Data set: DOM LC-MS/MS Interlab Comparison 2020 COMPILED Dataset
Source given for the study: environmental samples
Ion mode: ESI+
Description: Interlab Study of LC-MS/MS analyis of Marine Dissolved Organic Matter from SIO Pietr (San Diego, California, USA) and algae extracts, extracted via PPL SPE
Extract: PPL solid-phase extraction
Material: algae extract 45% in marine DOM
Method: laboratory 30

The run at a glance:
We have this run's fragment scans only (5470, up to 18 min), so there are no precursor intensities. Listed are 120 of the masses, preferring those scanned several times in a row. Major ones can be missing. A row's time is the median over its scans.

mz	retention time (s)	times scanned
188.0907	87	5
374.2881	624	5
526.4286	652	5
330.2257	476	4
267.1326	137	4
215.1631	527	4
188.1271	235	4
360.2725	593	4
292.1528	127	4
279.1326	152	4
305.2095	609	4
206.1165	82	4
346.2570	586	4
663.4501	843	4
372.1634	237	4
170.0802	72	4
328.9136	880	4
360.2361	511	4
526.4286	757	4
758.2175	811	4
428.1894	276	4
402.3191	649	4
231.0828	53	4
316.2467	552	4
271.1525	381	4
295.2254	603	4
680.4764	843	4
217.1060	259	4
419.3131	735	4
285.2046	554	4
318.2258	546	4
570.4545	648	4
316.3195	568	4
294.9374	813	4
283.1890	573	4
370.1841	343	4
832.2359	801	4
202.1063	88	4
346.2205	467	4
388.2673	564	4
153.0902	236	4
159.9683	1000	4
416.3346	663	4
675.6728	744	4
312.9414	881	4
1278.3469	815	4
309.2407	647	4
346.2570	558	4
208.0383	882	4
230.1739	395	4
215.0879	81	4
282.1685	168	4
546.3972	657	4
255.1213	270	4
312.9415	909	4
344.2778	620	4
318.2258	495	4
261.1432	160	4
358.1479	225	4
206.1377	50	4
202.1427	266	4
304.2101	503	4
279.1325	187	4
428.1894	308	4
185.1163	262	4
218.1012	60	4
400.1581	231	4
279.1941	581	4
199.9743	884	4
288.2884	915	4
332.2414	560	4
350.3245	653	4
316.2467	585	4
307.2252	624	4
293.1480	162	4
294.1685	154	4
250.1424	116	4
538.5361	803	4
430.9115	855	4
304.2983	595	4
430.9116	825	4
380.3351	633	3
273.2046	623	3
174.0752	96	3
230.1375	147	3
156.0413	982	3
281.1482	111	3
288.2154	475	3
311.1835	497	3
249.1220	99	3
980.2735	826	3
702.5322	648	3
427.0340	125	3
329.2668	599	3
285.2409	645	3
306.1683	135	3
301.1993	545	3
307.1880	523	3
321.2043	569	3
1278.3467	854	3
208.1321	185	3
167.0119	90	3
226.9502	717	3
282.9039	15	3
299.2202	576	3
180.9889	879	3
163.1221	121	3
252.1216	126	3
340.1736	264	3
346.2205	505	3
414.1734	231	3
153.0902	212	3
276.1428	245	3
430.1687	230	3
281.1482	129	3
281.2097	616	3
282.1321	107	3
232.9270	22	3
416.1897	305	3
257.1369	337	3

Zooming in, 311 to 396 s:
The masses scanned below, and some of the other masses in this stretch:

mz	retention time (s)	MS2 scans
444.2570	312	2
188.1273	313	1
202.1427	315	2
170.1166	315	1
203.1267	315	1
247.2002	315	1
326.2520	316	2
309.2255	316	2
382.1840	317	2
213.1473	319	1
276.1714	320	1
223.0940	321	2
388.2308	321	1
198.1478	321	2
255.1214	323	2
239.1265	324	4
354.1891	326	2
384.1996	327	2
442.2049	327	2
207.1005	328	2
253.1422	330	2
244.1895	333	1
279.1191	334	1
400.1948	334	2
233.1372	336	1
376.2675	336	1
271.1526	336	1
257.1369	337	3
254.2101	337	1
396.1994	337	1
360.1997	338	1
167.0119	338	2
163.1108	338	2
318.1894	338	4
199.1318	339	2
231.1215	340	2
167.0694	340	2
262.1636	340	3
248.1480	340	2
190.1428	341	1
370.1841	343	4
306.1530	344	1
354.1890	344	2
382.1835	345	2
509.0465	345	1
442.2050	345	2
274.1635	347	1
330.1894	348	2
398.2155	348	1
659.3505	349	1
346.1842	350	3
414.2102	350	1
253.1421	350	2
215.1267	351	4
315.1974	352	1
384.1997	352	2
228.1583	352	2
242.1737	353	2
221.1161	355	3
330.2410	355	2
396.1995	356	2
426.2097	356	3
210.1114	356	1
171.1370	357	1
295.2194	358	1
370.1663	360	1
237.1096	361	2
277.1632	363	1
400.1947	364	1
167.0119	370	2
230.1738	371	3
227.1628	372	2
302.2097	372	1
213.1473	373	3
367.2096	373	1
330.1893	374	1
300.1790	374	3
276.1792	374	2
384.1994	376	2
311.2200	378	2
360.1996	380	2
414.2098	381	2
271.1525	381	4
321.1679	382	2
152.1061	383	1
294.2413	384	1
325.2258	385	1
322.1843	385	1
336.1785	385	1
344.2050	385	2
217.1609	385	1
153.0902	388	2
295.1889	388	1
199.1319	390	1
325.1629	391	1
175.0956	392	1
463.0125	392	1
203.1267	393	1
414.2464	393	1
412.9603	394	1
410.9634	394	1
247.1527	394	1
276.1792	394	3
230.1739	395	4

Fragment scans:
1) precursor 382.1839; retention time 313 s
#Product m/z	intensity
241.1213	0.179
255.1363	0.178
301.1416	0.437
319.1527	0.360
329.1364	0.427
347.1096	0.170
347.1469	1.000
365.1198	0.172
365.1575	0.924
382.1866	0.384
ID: The ion is C19H28NO7+.
Peaks: 241.1213 C16H17O2+ | 255.1363 C17H19O2+ | 301.1416 C18H21O4+ | 319.1527 C18H23O5+ | 329.1364 C19H21O5+ | 347.1469 C19H23O6+ | 365.1575 C19H25O7+ | 382.1866 C19H28NO7+ precursor

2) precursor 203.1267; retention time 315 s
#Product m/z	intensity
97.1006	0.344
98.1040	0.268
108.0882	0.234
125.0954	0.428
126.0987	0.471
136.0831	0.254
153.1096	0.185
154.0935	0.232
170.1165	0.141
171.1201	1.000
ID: The ion is C10H19O4+. Much of the strong signal is not assigned to this ion.

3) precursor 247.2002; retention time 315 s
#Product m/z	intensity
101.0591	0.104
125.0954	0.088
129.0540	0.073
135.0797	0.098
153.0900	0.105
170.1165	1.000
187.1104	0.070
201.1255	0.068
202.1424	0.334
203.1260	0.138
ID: Tentative composition C12H27N2O3+. This ion alone may not settle the call.
Peaks: 101.0591 C5H9O2+ | 125.0954 C8H13O+ | 129.0540 C6H9O3+ | 135.0797 C9H11O+ | 170.1165 C9H16NO2+ | 202.1424 C10H20NO3+

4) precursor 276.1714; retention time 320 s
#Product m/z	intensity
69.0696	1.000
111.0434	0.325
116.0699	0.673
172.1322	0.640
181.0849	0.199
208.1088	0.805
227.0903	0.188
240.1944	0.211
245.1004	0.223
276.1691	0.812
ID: Ion C15H22N3O2+, likely [M+H]+ of C15H21N3O2; structure open.
Peaks: 69.0696 C5H9+ | 111.0434 C6H7O2+ | 116.0699 C5H10NO2+ | 172.1322 C9H18NO2+ | 276.1691 C15H22N3O2+ precursor

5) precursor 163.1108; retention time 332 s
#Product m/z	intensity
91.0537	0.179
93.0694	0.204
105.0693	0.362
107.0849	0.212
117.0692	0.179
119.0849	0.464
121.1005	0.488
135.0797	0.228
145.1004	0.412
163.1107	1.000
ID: The ion is C11H15O+. May be an in-source fragment.
Peaks: 91.0537 C7H7+ | 93.0694 C7H9+ | 105.0693 C8H9+ | 107.0849 C8H11+ | 117.0692 C9H9+ | 119.0849 C9H11+ | 121.1005 C9H13+ | 135.0797 C9H11O+ | 145.1004 C11H13+

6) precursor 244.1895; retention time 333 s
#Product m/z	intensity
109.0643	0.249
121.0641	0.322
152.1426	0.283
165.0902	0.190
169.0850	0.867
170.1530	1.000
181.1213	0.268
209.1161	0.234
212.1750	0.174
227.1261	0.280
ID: The ion is C13H26NO3+.
Peaks: 109.0643 C7H9O+ | 121.0641 C8H9O+ | 152.1426 C10H18N+ | 170.1530 C10H20NO+ | 181.1213 C11H17O2+

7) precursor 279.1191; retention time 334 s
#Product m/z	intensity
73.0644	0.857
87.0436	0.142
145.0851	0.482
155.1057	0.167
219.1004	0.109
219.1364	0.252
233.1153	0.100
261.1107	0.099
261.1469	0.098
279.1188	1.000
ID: The ion is C13H20NaO5+. This ion alone may not settle the call.
Peaks: 73.0644 C4H9O+ | 87.0436 C4H7O2+ | 145.0851 C7H13O3+ | 155.1057 C9H15O2+ | 219.1004 C13H15O3+ | 279.1188 C13H20NaO5+ precursor

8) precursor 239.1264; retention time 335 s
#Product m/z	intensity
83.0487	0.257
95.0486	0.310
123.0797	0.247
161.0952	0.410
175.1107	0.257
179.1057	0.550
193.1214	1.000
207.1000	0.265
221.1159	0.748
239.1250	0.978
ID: The ion is C13H19O4+.
Peaks: 83.0487 C5H7O+ | 95.0486 C6H7O+ | 123.0797 C8H11O+ | 161.0952 C11H13O+ | 175.1107 C12H15O+ | 179.1057 C11H15O2+ | 193.1214 C12H17O2+ | 207.1000 C12H15O3+ | 221.1159 C13H17O3+ | 239.1250 C13H19O4+ precursor

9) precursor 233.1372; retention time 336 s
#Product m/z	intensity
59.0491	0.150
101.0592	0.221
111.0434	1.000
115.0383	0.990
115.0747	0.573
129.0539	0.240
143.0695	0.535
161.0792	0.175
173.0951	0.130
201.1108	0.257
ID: Ion C11H21O5+, likely [M+H]+ of C11H20O5; structure open.
Peaks: 59.0491 C3H7O+ | 101.0592 C5H9O2+ | 111.0434 C6H7O2+ | 115.0383 C5H7O3+ | 115.0747 C6H11O2+ | 129.0539 C6H9O3+ | 143.0695 C7H11O3+ | 161.0792 C7H13O4+ | 201.1108 C10H17O4+

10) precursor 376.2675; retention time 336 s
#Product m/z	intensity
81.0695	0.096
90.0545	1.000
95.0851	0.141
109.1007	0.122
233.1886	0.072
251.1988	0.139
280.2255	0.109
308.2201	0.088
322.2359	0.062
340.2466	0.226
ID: Ion C19H38NO6+, likely [M+H]+ of C19H37NO6; structure open. Likely class: Carboxylic acids and derivatives.
Peaks: 81.0695 C6H9+ | 90.0545 C3H8NO2+ | 95.0851 C7H11+ | 109.1007 C8H13+ | 233.1886 C16H25O+ | 251.1988 C16H27O2+ | 280.2255 C17H30NO2+ | 308.2201 C18H30NO3+ | 322.2359 C19H32NO3+ | 340.2466 C19H34NO4+

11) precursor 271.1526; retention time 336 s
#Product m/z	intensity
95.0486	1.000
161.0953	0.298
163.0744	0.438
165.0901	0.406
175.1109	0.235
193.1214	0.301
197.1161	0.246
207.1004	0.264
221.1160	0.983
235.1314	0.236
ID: The ion is C14H23O5+.
Peaks: 95.0486 C6H7O+ | 161.0953 C11H13O+ | 165.0901 C10H13O2+ | 175.1109 C12H15O+ | 193.1214 C12H17O2+ | 197.1161 C11H17O3+ | 207.1004 C12H15O3+ | 221.1160 C13H17O3+ | 235.1314 C14H19O3+

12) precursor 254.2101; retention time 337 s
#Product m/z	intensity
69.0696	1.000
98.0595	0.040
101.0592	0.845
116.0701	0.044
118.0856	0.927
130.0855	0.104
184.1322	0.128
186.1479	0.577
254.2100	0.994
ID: The ion is C15H28NO2+.
Peaks: 69.0696 C5H9+ | 98.0595 C5H8NO+ | 101.0592 C5H9O2+ | 116.0701 C5H10NO2+ | 118.0856 C5H12NO2+ | 130.0855 C6H12NO2+ | 184.1322 C10H18NO2+ | 186.1479 C10H20NO2+ | 254.2100 C15H28NO2+ precursor

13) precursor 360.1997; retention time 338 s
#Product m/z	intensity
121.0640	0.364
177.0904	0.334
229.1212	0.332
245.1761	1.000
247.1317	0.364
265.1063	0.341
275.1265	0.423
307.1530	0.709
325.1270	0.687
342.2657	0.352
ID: Tentative composition C17H30NO7+.
Peaks: 121.0640 C8H9O+ | 177.0904 C11H13O2+ | 229.1212 C15H17O2+ | 245.1761 C16H23NO+• | 247.1317 C15H19O3+ | 265.1063 C14H17O5+ | 275.1265 C16H19O4+ | 307.1530 C17H23O5+

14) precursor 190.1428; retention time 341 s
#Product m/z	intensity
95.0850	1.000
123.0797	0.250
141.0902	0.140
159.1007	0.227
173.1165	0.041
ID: The ion is C9H20NO3+.
Peaks: 95.0850 C7H11+ | 123.0797 C8H11O+ | 141.0902 C8H13O2+ | 159.1007 C8H15O3+ | 173.1165 C9H17O3+

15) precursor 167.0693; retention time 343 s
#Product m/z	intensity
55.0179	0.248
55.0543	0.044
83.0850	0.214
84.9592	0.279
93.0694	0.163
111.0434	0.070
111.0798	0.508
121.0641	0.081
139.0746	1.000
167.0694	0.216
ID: The ion is C9H11O3+.
Peaks: 55.0179 C3H3O+ | 55.0543 C4H7+ | 83.0850 C6H11+ | 93.0694 C7H9+ | 111.0434 C6H7O2+ | 111.0798 C7H11O+ | 121.0641 C8H9O+ | 139.0746 C8H11O2+ | 167.0694 C9H11O3+ precursor

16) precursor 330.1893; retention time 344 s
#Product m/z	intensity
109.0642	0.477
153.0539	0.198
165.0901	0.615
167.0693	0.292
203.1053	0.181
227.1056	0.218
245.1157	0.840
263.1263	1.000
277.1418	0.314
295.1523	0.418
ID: Ion C16H28NO6+, likely [M+NH4]+ of C16H24O6; structure open.
Peaks: 109.0642 C7H9O+ | 153.0539 C8H9O3+ | 165.0901 C10H13O2+ | 167.0693 C9H11O3+ | 203.1053 C13H15O2+ | 227.1056 C15H15O2+ | 245.1157 C15H17O3+ | 263.1263 C15H19O4+ | 277.1418 C16H21O4+ | 295.1523 C16H23O5+

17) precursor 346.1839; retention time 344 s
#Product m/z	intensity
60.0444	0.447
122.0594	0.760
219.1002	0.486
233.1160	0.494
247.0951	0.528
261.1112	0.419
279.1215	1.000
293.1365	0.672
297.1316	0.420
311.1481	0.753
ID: The ion is C16H28NO7+.
Peaks: 219.1002 C13H15O3+ | 233.1160 C14H17O3+ | 247.0951 C14H15O4+ | 261.1112 C15H17O4+ | 279.1215 C15H19O5+ | 293.1365 C16H21O5+ | 297.1316 C15H21O6+ | 311.1481 C16H23O6+

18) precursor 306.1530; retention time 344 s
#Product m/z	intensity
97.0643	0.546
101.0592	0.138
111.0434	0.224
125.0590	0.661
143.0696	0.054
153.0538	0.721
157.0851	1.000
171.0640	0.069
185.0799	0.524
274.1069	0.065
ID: Ion C13H24NO7+, likely [M+NH4]+ of C13H20O7; structure open.
Peaks: 97.0643 C6H9O+ | 101.0592 C5H9O2+ | 111.0434 C6H7O2+ | 125.0590 C7H9O2+ | 143.0696 C7H11O3+ | 153.0538 C8H9O3+ | 157.0851 C8H13O3+ | 171.0640 C8H11O4+ | 185.0799 C9H13O4+

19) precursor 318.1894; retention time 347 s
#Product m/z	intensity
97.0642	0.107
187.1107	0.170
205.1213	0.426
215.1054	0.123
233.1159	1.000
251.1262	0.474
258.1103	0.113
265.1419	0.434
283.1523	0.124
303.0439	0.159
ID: Ion C15H28NO6+, likely [M+NH4]+ of C15H24O6; structure open.
Peaks: 97.0642 C6H9O+ | 187.1107 C13H15O+ | 205.1213 C13H17O2+ | 215.1054 C14H15O2+ | 233.1159 C14H17O3+ | 251.1262 C14H19O4+ | 265.1419 C15H21O4+ | 283.1523 C15H23O5+

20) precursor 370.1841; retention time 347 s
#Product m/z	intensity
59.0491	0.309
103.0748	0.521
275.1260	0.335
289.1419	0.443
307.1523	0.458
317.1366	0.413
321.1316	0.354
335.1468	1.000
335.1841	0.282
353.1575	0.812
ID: The ion is C18H28NO7+.
Peaks: 59.0491 C3H7O+ | 103.0748 C5H11O2+ | 275.1260 C16H19O4+ | 289.1419 C17H21O4+ | 307.1523 C17H23O5+ | 317.1366 C18H21O5+ | 321.1316 C17H21O6+ | 335.1468 C18H23O6+ | 353.1575 C18H25O7+

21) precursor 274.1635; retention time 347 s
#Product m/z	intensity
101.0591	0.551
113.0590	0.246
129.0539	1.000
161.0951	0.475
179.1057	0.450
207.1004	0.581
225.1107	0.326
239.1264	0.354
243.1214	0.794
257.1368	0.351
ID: The ion is C13H24NO5+.
Peaks: 101.0591 C5H9O2+ | 113.0590 C6H9O2+ | 129.0539 C6H9O3+ | 161.0951 C11H13O+ | 179.1057 C11H15O2+ | 207.1004 C12H15O3+ | 225.1107 C12H17O4+ | 239.1264 C13H19O4+ | 243.1214 C12H19O5+ | 257.1368 C13H21O5+

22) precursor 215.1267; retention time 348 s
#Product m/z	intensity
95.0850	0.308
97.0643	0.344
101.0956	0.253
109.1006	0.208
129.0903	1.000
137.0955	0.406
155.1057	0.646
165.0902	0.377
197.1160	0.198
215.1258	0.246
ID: The ion is C11H19O4+.
Peaks: 95.0850 C7H11+ | 97.0643 C6H9O+ | 101.0956 C6H13O+ | 109.1006 C8H13+ | 129.0903 C7H13O2+ | 137.0955 C9H13O+ | 155.1057 C9H15O2+ | 165.0902 C10H13O2+ | 197.1160 C11H17O3+ | 215.1258 C11H19O4+ precursor

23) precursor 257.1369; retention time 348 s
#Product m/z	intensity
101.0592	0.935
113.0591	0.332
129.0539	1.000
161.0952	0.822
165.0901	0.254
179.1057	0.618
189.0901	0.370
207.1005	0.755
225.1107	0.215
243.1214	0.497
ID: The ion is C13H21O5+.
Peaks: 101.0592 C5H9O2+ | 113.0591 C6H9O2+ | 129.0539 C6H9O3+ | 161.0952 C11H13O+ | 165.0901 C10H13O2+ | 179.1057 C11H15O2+ | 189.0901 C12H13O2+ | 207.1005 C12H15O3+ | 225.1107 C12H17O4+ | 243.1214 C12H19O5+

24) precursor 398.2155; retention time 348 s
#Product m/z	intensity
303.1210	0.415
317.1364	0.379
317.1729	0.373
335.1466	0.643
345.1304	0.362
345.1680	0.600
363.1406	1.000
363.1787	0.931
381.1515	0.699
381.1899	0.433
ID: Ion C20H32NO7+, likely [M+NH4]+ of C20H28O7; structure open.
Peaks: 303.1210 C17H19O5+ | 317.1364 C18H21O5+ | 317.1729 C19H25O4+ | 335.1466 C18H23O6+ | 345.1680 C20H25O5+ | 363.1787 C20H27O6+

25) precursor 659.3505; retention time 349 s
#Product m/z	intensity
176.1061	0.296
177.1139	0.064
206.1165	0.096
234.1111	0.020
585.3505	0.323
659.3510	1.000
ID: Neutral losses: C2H2O3 to 585.3505. Tentative formulas, best first: C35H51N2O10+ 0.30.

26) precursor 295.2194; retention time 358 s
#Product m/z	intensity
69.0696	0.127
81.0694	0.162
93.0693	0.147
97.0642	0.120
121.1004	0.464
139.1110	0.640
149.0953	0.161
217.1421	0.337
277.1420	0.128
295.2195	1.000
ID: By mass alone: 121.1004 C9H13+, 93.0693 C7H9+, 81.0694 C6H9+, 69.0696 C5H9+.

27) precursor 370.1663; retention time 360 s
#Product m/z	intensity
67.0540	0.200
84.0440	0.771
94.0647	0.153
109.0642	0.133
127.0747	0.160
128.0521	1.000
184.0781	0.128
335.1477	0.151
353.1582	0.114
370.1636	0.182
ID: Ion C18H28NO5S+, likely [M+H]+ of C18H27NO5S; structure open.
Peaks: 67.0540 C5H7+ | 84.0440 C4H6NO+ | 94.0647 C6H8N+ | 109.0642 C7H9O+ | 127.0747 C7H11O2+ | 128.0521 C6H10NS+ | 184.0781 C9H14NOS+ | 370.1636 C18H28NO5S+ precursor

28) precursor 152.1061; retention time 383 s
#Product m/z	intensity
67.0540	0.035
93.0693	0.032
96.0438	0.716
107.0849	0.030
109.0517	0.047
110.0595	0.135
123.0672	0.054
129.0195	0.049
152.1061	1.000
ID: Ion C9H14NO+, likely [M+H]+ of C9H13NO; structure open.
Peaks: 67.0540 C5H7+ | 93.0693 C7H9+ | 96.0438 C5H6NO+ | 107.0849 C8H11+ | 110.0595 C6H8NO+ | 152.1061 C9H14NO+ precursor

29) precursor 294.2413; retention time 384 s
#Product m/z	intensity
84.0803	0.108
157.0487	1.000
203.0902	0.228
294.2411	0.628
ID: By mass alone: 84.0803 C5H10N+.

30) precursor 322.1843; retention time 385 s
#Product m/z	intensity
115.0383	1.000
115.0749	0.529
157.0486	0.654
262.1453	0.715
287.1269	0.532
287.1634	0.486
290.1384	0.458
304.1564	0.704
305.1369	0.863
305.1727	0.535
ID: Tentative composition C14H28NO7+. This ion alone may not settle the call.

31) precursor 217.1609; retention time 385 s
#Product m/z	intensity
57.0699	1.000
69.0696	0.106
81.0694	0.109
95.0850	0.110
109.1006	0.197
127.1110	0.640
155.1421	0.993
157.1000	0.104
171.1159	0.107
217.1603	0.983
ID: Tentative composition C12H25OS+.
Peaks: 57.0699 C4H9+ | 69.0696 C5H9+ | 81.0694 C6H9+ | 95.0850 C7H11+ | 109.1006 C8H13+ | 127.1110 C8H15O+ | 155.1421 C10H19O+ | 217.1603 C12H25OS+ precursor

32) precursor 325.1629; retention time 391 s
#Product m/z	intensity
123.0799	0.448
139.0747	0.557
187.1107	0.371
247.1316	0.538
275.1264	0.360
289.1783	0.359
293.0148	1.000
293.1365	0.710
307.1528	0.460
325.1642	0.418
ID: Neutral losses: H2O to 307.1528, CH4O to 293.1365. By mass alone: 139.0747 C8H11O2+, 123.0799 C8H11O+.

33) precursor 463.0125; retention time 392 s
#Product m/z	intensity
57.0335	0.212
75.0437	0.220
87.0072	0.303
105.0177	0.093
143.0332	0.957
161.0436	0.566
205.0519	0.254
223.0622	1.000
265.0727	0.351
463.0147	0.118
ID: Tentative formulas, best first: C11H17N2O14P2+ 0.71. If right, neutral C11H16N2O14P2, [M+H]+. Under C11H17N2O14P2+: assigned ions: 161.0436 C6H9O5+, 143.0332 C6H7O4+, 105.0177 C3H5O4+, 87.0072 C3H3O3+, 75.0437 C3H7O2+, 57.0335 C3H5O+.

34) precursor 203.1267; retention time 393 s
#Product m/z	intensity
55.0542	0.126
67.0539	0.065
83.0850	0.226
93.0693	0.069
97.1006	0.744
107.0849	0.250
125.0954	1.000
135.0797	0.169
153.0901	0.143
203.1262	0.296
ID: Tentatively COC(=O)CCCCCCCC(=O)O (C10H18O4, [M+H]+).
Peaks: 55.0542 C4H7+ | 67.0539 C5H7+ | 83.0850 C6H11+ | 93.0693 C7H9+ | 97.1006 C7H13+ | 107.0849 C8H11+ | 125.0954 C8H13O+ | 135.0797 C9H11O+ | 153.0901 C9H13O2+ | 203.1262 C10H19O4+ precursor
Structure candidates for C10H18O4 [M+H]+, most likely first: COC(=O)CCCCCCCC(=O)O, p=66% | Sebacic acid, O=C(O)CCCCCCCCC(=O)O, p=9% | none of these, p=25%

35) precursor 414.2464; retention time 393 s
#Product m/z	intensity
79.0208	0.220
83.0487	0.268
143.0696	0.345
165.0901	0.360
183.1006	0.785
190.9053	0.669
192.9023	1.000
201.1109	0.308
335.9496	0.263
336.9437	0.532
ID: Ion C21H36NO7+, likely [M+H]+ of C21H35NO7; structure open.
Peaks: 83.0487 C5H7O+ | 143.0696 C7H11O3+ | 165.0901 C10H13O2+ | 183.1006 C10H15O3+ | 201.1109 C10H17O4+

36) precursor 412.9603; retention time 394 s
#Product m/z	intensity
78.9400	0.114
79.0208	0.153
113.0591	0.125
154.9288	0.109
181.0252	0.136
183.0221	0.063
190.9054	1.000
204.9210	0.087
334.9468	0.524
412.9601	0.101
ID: Reads as inorganic or metal-containing ion.

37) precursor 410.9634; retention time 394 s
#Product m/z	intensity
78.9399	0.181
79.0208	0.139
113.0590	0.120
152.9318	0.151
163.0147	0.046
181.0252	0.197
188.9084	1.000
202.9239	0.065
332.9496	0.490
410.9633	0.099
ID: Reads as inorganic or metal-containing ion.

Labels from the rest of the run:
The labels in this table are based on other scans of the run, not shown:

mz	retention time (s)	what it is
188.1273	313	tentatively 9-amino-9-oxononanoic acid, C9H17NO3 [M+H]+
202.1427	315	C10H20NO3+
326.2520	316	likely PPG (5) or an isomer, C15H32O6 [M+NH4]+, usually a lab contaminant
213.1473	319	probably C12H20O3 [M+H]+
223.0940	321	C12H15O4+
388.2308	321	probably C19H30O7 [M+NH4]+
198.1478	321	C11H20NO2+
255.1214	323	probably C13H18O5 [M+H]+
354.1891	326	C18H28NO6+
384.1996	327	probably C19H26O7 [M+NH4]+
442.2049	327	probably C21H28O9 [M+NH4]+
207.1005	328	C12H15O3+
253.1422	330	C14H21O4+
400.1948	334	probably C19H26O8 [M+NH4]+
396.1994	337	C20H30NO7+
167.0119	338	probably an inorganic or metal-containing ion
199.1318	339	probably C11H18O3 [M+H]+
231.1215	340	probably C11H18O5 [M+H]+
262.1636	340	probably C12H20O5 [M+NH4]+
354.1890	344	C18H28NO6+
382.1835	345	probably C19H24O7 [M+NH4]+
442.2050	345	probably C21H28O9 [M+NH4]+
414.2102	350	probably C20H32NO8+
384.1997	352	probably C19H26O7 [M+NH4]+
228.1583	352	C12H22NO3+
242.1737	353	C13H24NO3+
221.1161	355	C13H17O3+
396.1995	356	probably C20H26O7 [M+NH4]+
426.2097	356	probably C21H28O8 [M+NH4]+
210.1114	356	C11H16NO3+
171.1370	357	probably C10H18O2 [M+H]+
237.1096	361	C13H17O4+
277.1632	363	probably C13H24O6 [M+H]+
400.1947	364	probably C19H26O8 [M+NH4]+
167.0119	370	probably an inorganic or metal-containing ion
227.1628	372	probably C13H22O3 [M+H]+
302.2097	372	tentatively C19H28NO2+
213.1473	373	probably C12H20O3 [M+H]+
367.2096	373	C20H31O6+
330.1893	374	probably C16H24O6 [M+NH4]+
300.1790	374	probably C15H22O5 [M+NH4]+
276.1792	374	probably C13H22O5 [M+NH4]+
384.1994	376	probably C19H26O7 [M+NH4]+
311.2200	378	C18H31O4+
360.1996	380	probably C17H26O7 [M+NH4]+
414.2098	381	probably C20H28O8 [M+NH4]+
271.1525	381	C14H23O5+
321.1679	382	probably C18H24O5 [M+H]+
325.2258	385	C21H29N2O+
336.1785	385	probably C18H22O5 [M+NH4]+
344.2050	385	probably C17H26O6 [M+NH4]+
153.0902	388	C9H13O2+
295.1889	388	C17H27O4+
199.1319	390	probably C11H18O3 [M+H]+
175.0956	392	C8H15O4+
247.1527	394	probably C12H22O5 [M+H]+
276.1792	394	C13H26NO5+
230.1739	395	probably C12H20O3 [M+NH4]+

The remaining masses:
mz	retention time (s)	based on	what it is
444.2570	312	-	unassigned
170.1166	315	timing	probably [M+H-H2O]+ of the molecule that gives 188.1273 (tentatively 9-amino-9-oxononanoic acid)
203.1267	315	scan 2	probably C10H19O4+ (the spectrum may be mixed)
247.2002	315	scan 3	tentatively C12H27N2O3+
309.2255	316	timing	probably [M+H]+ of the molecule that gives 326.2520 (likely PPG (5) or an isomer), usually a lab contaminant
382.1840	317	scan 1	C19H28NO7+
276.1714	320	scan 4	probably C15H21N3O2 [M+H]+
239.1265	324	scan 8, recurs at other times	C13H19O4+ (perhaps background, or a peak's tail)
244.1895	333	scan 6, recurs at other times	C13H26NO3+ (perhaps background, or a peak's tail)
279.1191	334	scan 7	probably C13H20NaO5+
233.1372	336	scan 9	probably C11H20O5 [M+H]+
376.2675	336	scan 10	probably C19H37NO6 [M+H]+
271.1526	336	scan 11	C14H23O5+
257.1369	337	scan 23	C13H21O5+
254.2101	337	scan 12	C15H28NO2+
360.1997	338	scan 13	tentatively C17H30NO7+
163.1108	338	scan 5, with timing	probably [M+H-2H2O]+ of the molecule that gives 199.1318 (C11H18O3)
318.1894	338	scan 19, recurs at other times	probably C15H24O6 [M+NH4]+ (perhaps background, or a peak's tail)
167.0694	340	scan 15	C9H11O3+
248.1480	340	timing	probably [M+NH4]+ of the molecule that gives 231.1215 (C11H18O5)
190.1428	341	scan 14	C9H20NO3+
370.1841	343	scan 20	C18H28NO7+
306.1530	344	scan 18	probably C13H20O7 [M+NH4]+
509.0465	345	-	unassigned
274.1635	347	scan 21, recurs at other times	C13H24NO5+ (perhaps background, or a peak's tail)
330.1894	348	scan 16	probably C16H24O6 [M+NH4]+
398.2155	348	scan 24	probably C20H28O7 [M+NH4]+
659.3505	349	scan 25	unassigned
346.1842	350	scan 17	C16H28NO7+
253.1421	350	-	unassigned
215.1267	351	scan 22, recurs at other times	C11H19O4+ (perhaps background, or a peak's tail)
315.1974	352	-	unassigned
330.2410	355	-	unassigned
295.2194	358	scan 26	unassigned
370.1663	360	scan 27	probably C18H27NO5S [M+H]+
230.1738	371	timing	probably [M+NH4]+ of the molecule that gives 213.1473 (C12H20O3)
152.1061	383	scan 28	probably C9H13NO [M+H]+
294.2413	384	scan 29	unassigned
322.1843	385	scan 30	tentatively C14H28NO7+
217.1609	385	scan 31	tentatively C12H25OS+
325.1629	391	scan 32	unassigned
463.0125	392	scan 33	unassigned
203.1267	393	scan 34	tentatively COC(=O)CCCCCCCC(=O)O, C10H18O4 [M+H]+
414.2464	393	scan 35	probably C21H35NO7 [M+H]+
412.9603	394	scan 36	probably an inorganic or metal-containing ion
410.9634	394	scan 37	probably an inorganic or metal-containing ion

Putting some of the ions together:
- At 313 s, 2 masses probably come from one molecule, tentatively 9-amino-9-oxononanoic acid (C9H17NO3): 188.1273 [M+H]+ and 170.1166 [M+H-H2O]+.
- At 316 s, 2 masses probably come from one molecule, likely PPG (5) or an isomer (C15H32O6), usually a lab contaminant: 326.2520 [M+NH4]+ and 309.2255 [M+H]+.
- At 339 s, 2 masses probably come from one molecule, C11H18O3: 199.1318 [M+H]+ and 163.1108 [M+H-2H2O]+.
- At 340 s, 2 masses probably come from one molecule, C11H18O5: 231.1215 [M+H]+ and 248.1480 [M+NH4]+.
- At 373 s, 2 masses probably come from one molecule, C12H20O3: 213.1473 [M+H]+ and 230.1738 [M+NH4]+.